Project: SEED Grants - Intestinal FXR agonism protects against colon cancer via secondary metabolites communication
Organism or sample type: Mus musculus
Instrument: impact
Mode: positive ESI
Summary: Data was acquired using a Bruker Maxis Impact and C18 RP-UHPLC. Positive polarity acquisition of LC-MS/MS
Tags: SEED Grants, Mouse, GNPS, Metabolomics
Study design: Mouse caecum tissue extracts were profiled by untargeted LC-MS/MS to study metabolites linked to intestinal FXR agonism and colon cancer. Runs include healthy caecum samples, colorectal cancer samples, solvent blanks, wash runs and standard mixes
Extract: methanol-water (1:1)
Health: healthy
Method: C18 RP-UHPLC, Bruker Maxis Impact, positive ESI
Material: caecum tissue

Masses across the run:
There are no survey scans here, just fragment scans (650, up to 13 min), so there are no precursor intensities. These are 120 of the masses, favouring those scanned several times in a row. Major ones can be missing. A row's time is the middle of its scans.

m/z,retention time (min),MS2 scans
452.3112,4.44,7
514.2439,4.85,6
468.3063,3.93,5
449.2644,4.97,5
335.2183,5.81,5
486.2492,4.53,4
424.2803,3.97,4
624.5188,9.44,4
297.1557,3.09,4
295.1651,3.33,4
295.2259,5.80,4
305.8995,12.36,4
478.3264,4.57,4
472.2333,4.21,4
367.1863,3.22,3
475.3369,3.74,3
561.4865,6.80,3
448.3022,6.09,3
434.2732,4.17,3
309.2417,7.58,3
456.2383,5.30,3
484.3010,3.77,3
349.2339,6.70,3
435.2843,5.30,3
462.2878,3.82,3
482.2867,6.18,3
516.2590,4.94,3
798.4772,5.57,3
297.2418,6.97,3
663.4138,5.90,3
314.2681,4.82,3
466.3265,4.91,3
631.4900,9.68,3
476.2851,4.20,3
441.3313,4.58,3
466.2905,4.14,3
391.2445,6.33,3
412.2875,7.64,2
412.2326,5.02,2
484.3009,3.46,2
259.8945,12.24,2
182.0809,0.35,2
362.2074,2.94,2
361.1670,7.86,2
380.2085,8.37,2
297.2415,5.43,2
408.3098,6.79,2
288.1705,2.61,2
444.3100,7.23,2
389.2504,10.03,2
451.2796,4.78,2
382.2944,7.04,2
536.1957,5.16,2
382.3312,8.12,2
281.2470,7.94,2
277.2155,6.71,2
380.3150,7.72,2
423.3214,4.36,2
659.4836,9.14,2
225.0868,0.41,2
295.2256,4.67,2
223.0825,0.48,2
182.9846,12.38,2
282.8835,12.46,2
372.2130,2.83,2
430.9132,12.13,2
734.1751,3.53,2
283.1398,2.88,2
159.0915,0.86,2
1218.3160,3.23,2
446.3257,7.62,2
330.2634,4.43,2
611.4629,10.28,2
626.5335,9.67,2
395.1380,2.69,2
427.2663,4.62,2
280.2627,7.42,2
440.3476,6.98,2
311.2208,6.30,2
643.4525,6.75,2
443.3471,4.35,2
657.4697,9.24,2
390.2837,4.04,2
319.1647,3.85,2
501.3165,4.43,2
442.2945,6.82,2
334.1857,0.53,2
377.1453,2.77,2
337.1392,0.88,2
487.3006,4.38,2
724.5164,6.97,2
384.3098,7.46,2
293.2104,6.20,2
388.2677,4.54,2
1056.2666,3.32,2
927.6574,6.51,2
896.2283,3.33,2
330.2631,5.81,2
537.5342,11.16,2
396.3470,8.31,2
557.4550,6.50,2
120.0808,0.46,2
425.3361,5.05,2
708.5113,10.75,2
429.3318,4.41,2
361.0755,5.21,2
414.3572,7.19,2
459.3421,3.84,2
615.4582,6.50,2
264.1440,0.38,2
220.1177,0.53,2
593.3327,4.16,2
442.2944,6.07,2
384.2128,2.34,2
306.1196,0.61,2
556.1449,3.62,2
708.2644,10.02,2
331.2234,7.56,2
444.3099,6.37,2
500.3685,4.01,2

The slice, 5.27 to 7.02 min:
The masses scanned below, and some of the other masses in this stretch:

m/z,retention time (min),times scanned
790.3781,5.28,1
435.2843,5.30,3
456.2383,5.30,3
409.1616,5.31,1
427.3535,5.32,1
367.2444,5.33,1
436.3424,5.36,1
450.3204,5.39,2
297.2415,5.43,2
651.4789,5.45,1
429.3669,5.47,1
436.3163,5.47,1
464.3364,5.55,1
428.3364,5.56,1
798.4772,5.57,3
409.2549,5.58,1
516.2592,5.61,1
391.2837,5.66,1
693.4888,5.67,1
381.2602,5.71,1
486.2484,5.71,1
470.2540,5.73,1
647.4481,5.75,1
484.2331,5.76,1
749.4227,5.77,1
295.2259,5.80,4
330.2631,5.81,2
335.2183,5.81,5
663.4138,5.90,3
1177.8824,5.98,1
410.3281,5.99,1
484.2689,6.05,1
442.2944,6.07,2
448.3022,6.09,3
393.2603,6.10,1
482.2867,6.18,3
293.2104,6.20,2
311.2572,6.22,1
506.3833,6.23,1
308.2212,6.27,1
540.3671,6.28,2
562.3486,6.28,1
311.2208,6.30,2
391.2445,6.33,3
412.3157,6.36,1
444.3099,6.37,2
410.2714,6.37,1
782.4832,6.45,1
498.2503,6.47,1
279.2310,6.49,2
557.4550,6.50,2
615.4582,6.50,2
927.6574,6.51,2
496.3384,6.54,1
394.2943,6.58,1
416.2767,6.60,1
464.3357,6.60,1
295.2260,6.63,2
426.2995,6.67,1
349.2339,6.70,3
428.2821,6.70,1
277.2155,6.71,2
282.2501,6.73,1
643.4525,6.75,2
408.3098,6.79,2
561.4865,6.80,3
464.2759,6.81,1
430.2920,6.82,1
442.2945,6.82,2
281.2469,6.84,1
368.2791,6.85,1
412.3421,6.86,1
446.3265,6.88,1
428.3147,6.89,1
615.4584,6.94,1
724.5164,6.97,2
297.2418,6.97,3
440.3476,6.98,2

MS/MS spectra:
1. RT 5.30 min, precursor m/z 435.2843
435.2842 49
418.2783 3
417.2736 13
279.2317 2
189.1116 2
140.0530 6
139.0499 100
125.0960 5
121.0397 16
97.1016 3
The ion is C24H39N2O5+.
Peaks:
- m/z 121.0397 C6H5N2O+
- m/z 125.0960 C8H13O+
- m/z 139.0499 C6H7N2O2+
- m/z 417.2736 C24H37N2O4+ (H2O lost)
- m/z 435.2842 precursor

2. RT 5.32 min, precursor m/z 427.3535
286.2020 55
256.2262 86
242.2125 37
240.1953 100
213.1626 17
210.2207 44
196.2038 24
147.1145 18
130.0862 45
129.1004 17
Tentative formulas, best first: C24H47N2O4+ 0.72. If right, neutral C24H46N2O4, [M+H]+. Assuming C24H47N2O4+: peaks explained: 286.2020 C15H28NO4+, 256.2262 C15H30NO2+, 240.1953 C14H26NO2+, 213.1626 C16H21+, 210.2207 C14H28N+, 130.0862 C6H12NO2+. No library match.

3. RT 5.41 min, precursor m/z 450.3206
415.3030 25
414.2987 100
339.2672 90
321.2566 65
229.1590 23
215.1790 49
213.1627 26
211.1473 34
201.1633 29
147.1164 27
[M+H]+ of C26H43NO5, probably Glycoursodeoxycholic acid, CC(CCC(=O)NCC(=O)O)C1CCC2C3C(O)CC4CC(O)CCC4(C)C3CCC12C.
Structure candidates for C26H43NO5 [M+H]+, most likely first:
- Glycoursodeoxycholic acid, CC(CCC(=O)NCC(=O)O)C1CCC2C3C(O)CC4CC(O)CCC4(C)C3CCC12C, p=0.81
- glycodeoxycholic acid, CC(CCC(=O)NCC(=O)O)C1CCC2C3CCC4CC(O)CCC4(C)C3CC(O)C12C, p=0.03
- something else, p=0.16
Peaks:
- m/z 147.1164 C11H15+
- m/z 201.1633 C15H21+
- m/z 211.1473 C16H19+
- m/z 213.1627 C16H21+
- m/z 215.1790 C16H23+
- m/z 229.1590 C16H21O+
- m/z 321.2566 C24H33+
- m/z 339.2672 C24H35O+
- m/z 414.2987 C26H40NO3+ (2 H2O lost)

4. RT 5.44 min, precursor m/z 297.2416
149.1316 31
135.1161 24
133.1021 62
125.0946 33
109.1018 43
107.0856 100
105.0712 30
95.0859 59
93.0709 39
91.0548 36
The ion is C18H33O3+. This scan alone may not settle the call.

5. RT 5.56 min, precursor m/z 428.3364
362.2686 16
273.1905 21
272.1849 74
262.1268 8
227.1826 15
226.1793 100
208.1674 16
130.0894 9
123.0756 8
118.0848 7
Tentative composition C24H46NO5+.
Peaks:
- m/z 226.1793 C13H24NO2+
- m/z 272.1849 C14H26NO4+
- m/z 362.2686 C22H36NO3+

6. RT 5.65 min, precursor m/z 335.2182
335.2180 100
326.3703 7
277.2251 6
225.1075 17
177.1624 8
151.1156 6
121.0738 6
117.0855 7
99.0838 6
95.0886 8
Tentative composition C18H32NaO4+. This scan alone may not settle the call.

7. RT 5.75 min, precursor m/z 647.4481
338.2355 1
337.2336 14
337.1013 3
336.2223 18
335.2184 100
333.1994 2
The ion is C36H64NaO8+.
Peaks:
- m/z 335.2184 C18H32NaO4+
- m/z 337.2336 C18H34NaO4+

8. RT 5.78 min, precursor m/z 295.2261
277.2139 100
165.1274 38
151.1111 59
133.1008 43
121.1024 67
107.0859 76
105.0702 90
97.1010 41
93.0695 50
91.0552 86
The ion is C18H31O3+.
Structure candidates for C18H30O3 [M+H]+, most likely first:
- OPC-8, CCC=CCC1C(=O)CCC1CCCCCCCC(=O)O, p=0.22
- something else, p=0.78
Peaks:
- m/z 93.0695 C7H9+
- m/z 97.1010 C7H13+
- m/z 105.0702 C8H9+
- m/z 107.0859 C8H11+
- m/z 133.1008 C10H13+
- m/z 151.1111 C10H15O+
- m/z 165.1274 C11H17O+

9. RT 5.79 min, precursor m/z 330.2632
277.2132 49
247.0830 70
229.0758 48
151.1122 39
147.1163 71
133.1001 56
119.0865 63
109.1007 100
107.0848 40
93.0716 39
The ion is C18H36NO4+. This scan alone may not settle the call.

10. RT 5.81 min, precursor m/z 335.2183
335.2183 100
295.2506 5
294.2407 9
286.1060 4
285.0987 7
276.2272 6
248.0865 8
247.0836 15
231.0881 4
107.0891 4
Tentative composition C18H32NaO4+. This ion alone may not settle the call.

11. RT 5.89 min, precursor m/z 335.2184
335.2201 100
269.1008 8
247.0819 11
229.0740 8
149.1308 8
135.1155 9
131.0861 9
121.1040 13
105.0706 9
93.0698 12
Tentative composition C18H32NaO4+.

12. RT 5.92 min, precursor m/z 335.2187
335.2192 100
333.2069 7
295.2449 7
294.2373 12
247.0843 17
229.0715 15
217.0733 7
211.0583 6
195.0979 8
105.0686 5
Tentative composition C18H32NaO4+. This ion alone may not settle the call.

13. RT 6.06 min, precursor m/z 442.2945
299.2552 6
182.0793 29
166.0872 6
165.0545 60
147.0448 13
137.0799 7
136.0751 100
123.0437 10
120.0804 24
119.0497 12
Likely the lipid FA 18:3 amide of tyrosine (C27H39NO4, [M+H]+). This scan alone may not settle the call.
Peaks:
- m/z 119.0497 C8H7O+
- m/z 120.0804 C8H10N+
- m/z 123.0437 C7H7O2+
- m/z 136.0751 C8H10NO+
- m/z 147.0448 C9H7O2+
- m/z 165.0545 C9H9O3+

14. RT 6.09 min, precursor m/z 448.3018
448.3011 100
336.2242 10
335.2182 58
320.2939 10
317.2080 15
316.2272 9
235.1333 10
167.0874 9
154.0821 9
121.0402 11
No formula scored well. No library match.

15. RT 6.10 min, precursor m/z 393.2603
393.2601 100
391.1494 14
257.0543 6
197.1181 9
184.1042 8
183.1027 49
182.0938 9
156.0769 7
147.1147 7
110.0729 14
Small ions: 156.0769 C6H10N3O2+. No formula scored well. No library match.

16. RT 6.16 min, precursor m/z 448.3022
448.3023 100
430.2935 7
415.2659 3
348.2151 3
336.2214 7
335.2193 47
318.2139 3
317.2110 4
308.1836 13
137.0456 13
Tentative composition C24H43NNaO5+.
Peaks:
- m/z 308.1836 C15H27NNaO4+
- m/z 335.2193 C18H32NaO4+
- m/z 348.2151 C18H31NNaO4+
- m/z 430.2935 C24H41NNaO4+ (H2O lost)
- m/z 448.3023 precursor

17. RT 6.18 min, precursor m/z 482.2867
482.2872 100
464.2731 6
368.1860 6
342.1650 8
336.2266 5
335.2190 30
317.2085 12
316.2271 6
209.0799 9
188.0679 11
Ion C27H41NNaO5+, likely [M+Na]+ of C27H41NO5; structure open. This ion alone may not settle the call.
Peaks:
- m/z 188.0679 C9H11NNaO2+
- m/z 209.0799 C11H13O4+
- m/z 316.2271 C20H30NO2+
- m/z 317.2085 C18H30NaO3+
- m/z 335.2190 C18H32NaO4+
- m/z 482.2872 precursor

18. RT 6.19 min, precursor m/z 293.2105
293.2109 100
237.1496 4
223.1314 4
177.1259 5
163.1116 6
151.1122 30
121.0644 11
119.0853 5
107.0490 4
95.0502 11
The ion is C18H29O3+. This scan alone may not settle the call.
Peaks:
- m/z 107.0490 C7H7O+
- m/z 119.0853 C9H11+
- m/z 121.0644 C8H9O+
- m/z 151.1122 C10H15O+
- m/z 163.1116 C11H15O+
- m/z 293.2109 precursor

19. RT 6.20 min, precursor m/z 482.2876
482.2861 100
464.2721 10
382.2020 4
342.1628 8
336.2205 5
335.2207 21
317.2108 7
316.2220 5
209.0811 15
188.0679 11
Ion C27H41NNaO5+, likely [M+Na]+ of C27H41NO5; structure open. Class: Carboxylic acids and derivatives. This ion alone may not settle the call.
Peaks:
- m/z 188.0679 C9H11NNaO2+
- m/z 209.0811 C11H13O4+
- m/z 317.2108 C20H29O3+
- m/z 335.2207 C20H31O4+
- m/z 482.2861 precursor

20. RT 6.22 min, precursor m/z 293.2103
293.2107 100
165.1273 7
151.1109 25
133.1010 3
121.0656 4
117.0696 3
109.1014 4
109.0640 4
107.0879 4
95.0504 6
The ion is C18H29O3+.
Peaks:
- m/z 109.0640 C7H9O+
- m/z 109.1014 C8H13+
- m/z 117.0696 C9H9+
- m/z 121.0656 C8H9O+
- m/z 133.1010 C10H13+
- m/z 151.1109 C10H15O+
- m/z 165.1273 C11H17O+
- m/z 293.2107 precursor

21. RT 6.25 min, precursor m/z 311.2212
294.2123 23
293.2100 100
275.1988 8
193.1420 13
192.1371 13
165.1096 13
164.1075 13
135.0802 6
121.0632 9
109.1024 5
Ion C18H31O4+, likely [M+H]+ of C18H30O4; structure open.
Peaks:
- m/z 135.0802 C9H11O+
- m/z 293.2100 C18H29O3+ (H2O lost)

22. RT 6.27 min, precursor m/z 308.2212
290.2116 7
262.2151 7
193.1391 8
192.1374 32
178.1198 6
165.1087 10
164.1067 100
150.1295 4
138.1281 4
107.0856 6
Tentative composition C18H30NO3+. This spectrum alone may not be enough to confirm it.
Structure candidates for C18H29NO3 [M+H]+, most likely first:
- Dihydrocapsaicin, COc1cc(CNC(=O)CCCCCCC(C)C)ccc1O, p=0.28
- N-[(4-hydroxy-3-methoxyphenyl)methyl]-7-methylnonanamide, CCC(C)CCCCCC(=O)NCc1ccc(O)c(OC)c1, p=0.03
- something else, p=0.69
Peaks:
- m/z 107.0856 C8H11+
- m/z 138.1281 C9H16N+
- m/z 164.1067 C10H14NO+
- m/z 192.1374 C12H18NO+
- m/z 290.2116 C18H28NO2+ (H2O lost)

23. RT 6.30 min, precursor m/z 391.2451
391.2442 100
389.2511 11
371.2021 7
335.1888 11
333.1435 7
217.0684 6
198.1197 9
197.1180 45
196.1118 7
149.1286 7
Small ions: 149.1286 C6H17N2O2+. No formula scored well. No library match.

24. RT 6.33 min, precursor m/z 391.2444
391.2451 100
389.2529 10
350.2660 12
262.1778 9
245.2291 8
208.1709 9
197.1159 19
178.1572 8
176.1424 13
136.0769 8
Tentative composition C21H36NaO5+.

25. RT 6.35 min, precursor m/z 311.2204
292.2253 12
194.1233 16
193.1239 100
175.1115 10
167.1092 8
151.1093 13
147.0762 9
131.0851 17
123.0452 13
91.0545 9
Tentative composition C18H31O4+. This scan alone may not settle the call.

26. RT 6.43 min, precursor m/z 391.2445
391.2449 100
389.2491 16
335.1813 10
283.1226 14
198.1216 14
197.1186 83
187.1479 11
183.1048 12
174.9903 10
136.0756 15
Mass differences fit C4H8 to 335.1813. Small ions: 136.0756 C8H10NO+. Commonly read as 136.0756 (tyrosine immonium), though other structures fit. No formula scored well. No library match.

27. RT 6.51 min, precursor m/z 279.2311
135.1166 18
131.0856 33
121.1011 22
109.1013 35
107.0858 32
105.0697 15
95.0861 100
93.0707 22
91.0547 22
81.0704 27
Likely the lipid FA 18:3 (C18H30O2, [M+H]+).
Peaks:
- m/z 81.0704 C6H9+
- m/z 91.0547 C7H7+
- m/z 93.0707 C7H9+
- m/z 95.0861 C7H11+
- m/z 105.0697 C8H9+
- m/z 107.0858 C8H11+
- m/z 109.1013 C8H13+
- m/z 121.1011 C9H13+
- m/z 131.0856 C10H11+
- m/z 135.1166 C10H15+

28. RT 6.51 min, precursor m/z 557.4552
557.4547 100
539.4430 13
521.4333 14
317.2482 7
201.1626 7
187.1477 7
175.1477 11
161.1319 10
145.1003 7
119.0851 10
Comes out with scan 27, and together they fit one molecule, C18H30O2, as [M+H]+ there and [2M+H]+ here. That would make the ion C36H61O4+.
Peaks:
- m/z 119.0851 C9H11+
- m/z 145.1003 C11H13+
- m/z 161.1319 C12H17+
- m/z 175.1477 C13H19+
- m/z 187.1477 C14H19+
- m/z 201.1626 C15H21+
- m/z 317.2482 C21H33O2+
- m/z 521.4333 C36H57O2+ (2 H2O lost)
- m/z 557.4547 precursor

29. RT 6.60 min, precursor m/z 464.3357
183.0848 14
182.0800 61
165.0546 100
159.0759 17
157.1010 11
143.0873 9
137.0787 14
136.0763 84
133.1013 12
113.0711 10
Ion C27H46NO5+, likely [M+H]+ of C27H45NO5; structure open. This scan alone may not settle the call.
Peaks:
- m/z 133.1013 C10H13+
- m/z 136.0763 C8H10NO+
- m/z 157.1010 C12H13+
- m/z 165.0546 C9H9O3+
- m/z 182.0800 C9H12NO3+

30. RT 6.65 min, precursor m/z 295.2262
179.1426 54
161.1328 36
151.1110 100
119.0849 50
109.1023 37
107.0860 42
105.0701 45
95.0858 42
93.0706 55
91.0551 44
Ion C18H31O3+, likely [M+H]+ of C18H30O3; structure open.
Peaks:
- m/z 91.0551 C7H7+
- m/z 93.0706 C7H9+
- m/z 95.0858 C7H11+
- m/z 105.0701 C8H9+
- m/z 107.0860 C8H11+
- m/z 119.0849 C9H11+
- m/z 151.1110 C10H15O+
- m/z 161.1328 C12H17+
- m/z 179.1426 C12H19O+

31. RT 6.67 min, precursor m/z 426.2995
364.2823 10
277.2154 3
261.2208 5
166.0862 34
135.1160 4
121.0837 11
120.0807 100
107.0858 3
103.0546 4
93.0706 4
Ion C27H40NO3+, likely [M+H]+ of C27H39NO3; structure open.
Peaks:
- m/z 103.0546 C8H7+
- m/z 120.0807 C8H10N+
- m/z 166.0862 C9H12NO2+
- m/z 261.2208 C18H29O+

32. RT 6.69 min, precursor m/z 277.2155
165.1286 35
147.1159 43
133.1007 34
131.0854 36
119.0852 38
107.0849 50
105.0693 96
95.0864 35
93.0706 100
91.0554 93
Appears at about the same time as scan 30, and the two masses fit one molecule, C18H30O3, as [M+H]+ there and [M+H-H2O]+ here. The ion is then C18H29O2+.
Peaks:
- m/z 93.0706 C7H9+
- m/z 95.0864 C7H11+
- m/z 105.0693 C8H9+
- m/z 107.0849 C8H11+
- m/z 119.0852 C9H11+
- m/z 131.0854 C10H11+
- m/z 133.1007 C10H13+
- m/z 147.1159 C11H15+

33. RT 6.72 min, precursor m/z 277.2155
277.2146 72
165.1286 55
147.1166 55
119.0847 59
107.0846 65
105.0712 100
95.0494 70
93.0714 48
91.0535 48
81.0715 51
Elutes with scan 30, and the two masses fit one molecule, C18H30O3, as [M+H]+ there and [M+H-H2O]+ here. So this ion is probably C18H29O2+.

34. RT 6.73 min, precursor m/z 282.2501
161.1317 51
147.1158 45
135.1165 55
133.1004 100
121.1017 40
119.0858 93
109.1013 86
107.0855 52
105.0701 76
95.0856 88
Tentative composition C18H33O2+. What was isolated is the M+1 isotope of that ion.

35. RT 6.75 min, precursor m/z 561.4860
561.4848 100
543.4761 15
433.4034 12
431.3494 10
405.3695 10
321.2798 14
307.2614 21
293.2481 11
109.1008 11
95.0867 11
The ion is C36H65O4+.
Peaks:
- m/z 109.1008 C8H13+
- m/z 293.2481 C19H33O2+
- m/z 433.4034 C29H53O2+
- m/z 543.4761 C36H63O3+ (H2O lost)
- m/z 561.4848 precursor

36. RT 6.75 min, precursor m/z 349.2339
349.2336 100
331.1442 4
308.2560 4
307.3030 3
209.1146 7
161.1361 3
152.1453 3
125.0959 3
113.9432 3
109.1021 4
Tentative composition C19H34NaO4+. This ion alone may not settle the call.

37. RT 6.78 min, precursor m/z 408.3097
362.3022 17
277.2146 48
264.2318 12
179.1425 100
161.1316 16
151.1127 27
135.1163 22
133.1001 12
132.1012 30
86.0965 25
Ion C24H42NO4+, likely [M+H]+ of C24H41NO4; structure open.
Peaks:
- m/z 86.0965 C5H12N+
- m/z 132.1012 C6H14NO2+
- m/z 135.1163 C10H15+
- m/z 161.1316 C12H17+
- m/z 179.1425 C12H19O+
- m/z 264.2318 C17H30NO+

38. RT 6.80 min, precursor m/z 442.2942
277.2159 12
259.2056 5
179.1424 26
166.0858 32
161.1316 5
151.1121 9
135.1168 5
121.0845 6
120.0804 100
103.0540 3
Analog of FA 18:3 amide of phenylalanine; mass difference +15.9949, +O. Formula C27H39NO4, [M+H]+. Most simply an extra oxygen (hydroxylated or oxidized form), position undetermined. Treat the relationship as a lead only.
Peaks:
- m/z 103.0540 C8H7+
- m/z 120.0804 C8H10N+
- m/z 135.1168 C10H15+
- m/z 151.1121 C10H15O+
- m/z 161.1316 C12H17+
- m/z 166.0858 C9H12NO2+
- m/z 179.1424 C12H19O+
- m/z 259.2056 C18H27O+
- m/z 277.2159 C18H29O2+

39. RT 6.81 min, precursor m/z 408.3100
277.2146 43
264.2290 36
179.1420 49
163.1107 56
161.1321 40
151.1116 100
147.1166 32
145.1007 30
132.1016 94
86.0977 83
Ion C24H42NO4+, likely [M+H]+ of C24H41NO4; structure open. Class: Carboxylic acids and derivatives.
Peaks:
- m/z 132.1016 C6H14NO2+
- m/z 145.1007 C11H13+
- m/z 147.1166 C11H15+
- m/z 151.1116 C10H15O+
- m/z 161.1321 C12H17+
- m/z 163.1107 C11H15O+
- m/z 179.1420 C12H19O+

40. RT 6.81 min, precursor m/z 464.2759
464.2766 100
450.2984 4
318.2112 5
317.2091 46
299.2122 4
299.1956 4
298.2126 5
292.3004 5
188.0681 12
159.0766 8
Comes out with scan 38, and together they fit one molecule, C27H39NO4, as [M+H]+ there and [M+Na]+ here. The ion is then C27H39NNaO4+.
Peaks:
- m/z 188.0681 C9H11NNaO2+
- m/z 317.2091 C18H30NaO3+

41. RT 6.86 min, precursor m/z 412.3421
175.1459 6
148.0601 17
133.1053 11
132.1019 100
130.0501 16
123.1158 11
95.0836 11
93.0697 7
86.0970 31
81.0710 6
The ion is C24H46NO4+.
Peaks:
- m/z 86.0970 C5H12N+
- m/z 93.0697 C7H9+
- m/z 123.1158 C9H15+
- m/z 130.0501 C5H8NO3+
- m/z 132.1019 C6H14NO2+
- m/z 148.0601 C5H10NO4+

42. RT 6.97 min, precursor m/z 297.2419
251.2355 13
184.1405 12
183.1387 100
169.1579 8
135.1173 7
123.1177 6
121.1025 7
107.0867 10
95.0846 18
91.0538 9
Ion C18H33O3+, likely [M+H]+ of C18H32O3; structure open.
Peaks:
- m/z 91.0538 C7H7+
- m/z 95.0846 C7H11+
- m/z 135.1173 C10H15+
- m/z 169.1579 C11H21O+
- m/z 183.1387 C11H19O2+

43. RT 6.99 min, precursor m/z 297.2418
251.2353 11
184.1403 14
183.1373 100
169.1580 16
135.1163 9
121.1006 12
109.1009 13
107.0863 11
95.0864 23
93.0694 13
Ion C18H33O3+, likely [M+H]+ of C18H32O3; structure open.
Peaks:
- m/z 93.0694 C7H9+
- m/z 95.0864 C7H11+
- m/z 107.0863 C8H11+
- m/z 109.1009 C8H13+
- m/z 121.1006 C9H13+
- m/z 135.1163 C10H15+
- m/z 169.1580 C11H21O+
- m/z 183.1373 C11H19O2+

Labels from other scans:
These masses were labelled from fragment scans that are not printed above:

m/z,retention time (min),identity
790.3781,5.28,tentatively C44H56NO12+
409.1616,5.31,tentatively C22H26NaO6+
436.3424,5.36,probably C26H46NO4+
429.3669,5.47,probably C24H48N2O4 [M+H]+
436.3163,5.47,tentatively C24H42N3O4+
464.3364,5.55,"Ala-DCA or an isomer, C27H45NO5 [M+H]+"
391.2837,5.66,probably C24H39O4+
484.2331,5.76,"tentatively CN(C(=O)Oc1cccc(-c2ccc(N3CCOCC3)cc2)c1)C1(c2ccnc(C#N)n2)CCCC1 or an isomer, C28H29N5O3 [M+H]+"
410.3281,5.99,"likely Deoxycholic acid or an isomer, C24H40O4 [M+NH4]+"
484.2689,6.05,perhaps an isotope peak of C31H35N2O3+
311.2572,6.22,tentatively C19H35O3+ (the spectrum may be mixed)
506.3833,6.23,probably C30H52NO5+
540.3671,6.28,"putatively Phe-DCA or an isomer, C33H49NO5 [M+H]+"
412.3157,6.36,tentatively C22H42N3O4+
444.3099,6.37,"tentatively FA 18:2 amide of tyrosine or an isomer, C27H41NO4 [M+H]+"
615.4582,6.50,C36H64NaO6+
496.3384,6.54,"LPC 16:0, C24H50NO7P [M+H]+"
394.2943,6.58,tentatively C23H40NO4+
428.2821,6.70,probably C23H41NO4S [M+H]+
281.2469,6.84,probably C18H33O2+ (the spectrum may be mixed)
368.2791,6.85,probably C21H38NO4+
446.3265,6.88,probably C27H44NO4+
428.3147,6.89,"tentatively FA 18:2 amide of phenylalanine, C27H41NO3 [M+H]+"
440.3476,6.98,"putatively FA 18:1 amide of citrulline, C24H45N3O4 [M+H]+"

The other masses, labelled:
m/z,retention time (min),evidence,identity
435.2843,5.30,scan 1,C24H39N2O5+
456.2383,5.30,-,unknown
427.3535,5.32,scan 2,unknown
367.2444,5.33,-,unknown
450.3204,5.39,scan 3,"likely Glycoursodeoxycholic acid, C26H43NO5 [M+H]+"
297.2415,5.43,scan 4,probably C18H33O3+
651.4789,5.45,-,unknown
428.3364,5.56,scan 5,tentatively C24H46NO5+
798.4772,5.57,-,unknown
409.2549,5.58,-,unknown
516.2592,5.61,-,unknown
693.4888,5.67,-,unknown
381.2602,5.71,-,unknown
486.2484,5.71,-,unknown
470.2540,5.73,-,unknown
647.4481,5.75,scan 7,C36H64NaO8+
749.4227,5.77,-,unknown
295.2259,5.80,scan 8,C18H31O3+
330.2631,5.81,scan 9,probably C18H36NO4+
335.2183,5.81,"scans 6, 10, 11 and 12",tentatively C18H32NaO4+
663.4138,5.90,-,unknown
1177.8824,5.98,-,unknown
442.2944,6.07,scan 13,"likely FA 18:3 amide of tyrosine, C27H39NO4 [M+H]+"
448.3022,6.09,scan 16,tentatively C24H43NNaO5+
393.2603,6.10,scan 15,unknown
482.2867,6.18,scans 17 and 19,probably C27H41NO5 [M+Na]+
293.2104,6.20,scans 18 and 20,probably C18H29O3+
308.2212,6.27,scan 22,tentatively C18H30NO3+
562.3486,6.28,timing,probably [M+Na]+ of the molecule that gives 540.3671 (putatively Phe-DCA or an isomer)
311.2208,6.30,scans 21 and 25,probably C18H30O4 [M+H]+
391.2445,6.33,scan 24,tentatively C21H36NaO5+
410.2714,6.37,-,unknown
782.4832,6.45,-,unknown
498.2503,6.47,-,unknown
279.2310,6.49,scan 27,"likely FA 18:3, C18H30O2 [M+H]+"
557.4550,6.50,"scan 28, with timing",probably [2M+H]+ of the molecule that gives 279.2310 (likely FA 18:3)
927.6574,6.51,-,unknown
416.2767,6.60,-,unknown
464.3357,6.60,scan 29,probably C27H45NO5 [M+H]+
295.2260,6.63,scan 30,probably C18H30O3 [M+H]+
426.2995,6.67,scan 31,probably C27H39NO3 [M+H]+
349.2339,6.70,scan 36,tentatively C19H34NaO4+
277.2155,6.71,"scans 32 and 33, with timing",probably [M+H-H2O]+ of the molecule that gives 295.2260 (C18H30O3)
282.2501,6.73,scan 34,perhaps an isotope peak of C18H33O2+
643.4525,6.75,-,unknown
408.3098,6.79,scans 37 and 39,probably C24H41NO4 [M+H]+
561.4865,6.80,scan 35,C36H65O4+
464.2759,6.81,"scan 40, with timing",probably [M+Na]+ of the molecule that gives 442.2945 (C27H39NO4)
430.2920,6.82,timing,probably [M+Na]+ of the molecule that gives 408.3098 (C24H41NO4)
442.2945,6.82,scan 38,probably C27H39NO4 [M+H]+
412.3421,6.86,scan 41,C24H46NO4+
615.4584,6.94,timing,probably [2M+Na]+ of the molecule that gives 297.2418 (C18H32O3)
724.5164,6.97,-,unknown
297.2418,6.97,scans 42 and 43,probably C18H32O3 [M+H]+

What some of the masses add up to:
- At 6.28 min, 2 masses probably come from one molecule, putatively Phe-DCA or an isomer (C33H49NO5): 540.3671 [M+H]+ and 562.3486 [M+Na]+.
- At 6.49 min, 2 masses probably come from one molecule, likely FA 18:3 (C18H30O2): 279.2310 [M+H]+ and 557.4550 [2M+H]+.
- At 6.63 min, 2 masses probably come from one molecule, C18H30O3: 295.2260 [M+H]+ and 277.2155 [M+H-H2O]+.
- At 6.79 min, 2 masses probably come from one molecule, C24H41NO4: 408.3098 [M+H]+ and 430.2920 [M+Na]+.
- At 6.82 min, 2 masses probably come from one molecule, C27H39NO4: 442.2945 [M+H]+ and 464.2759 [M+Na]+.
- At 6.97 min, 2 masses probably come from one molecule, C18H32O3: 297.2418 [M+H]+ and 615.4584 [2M+Na]+.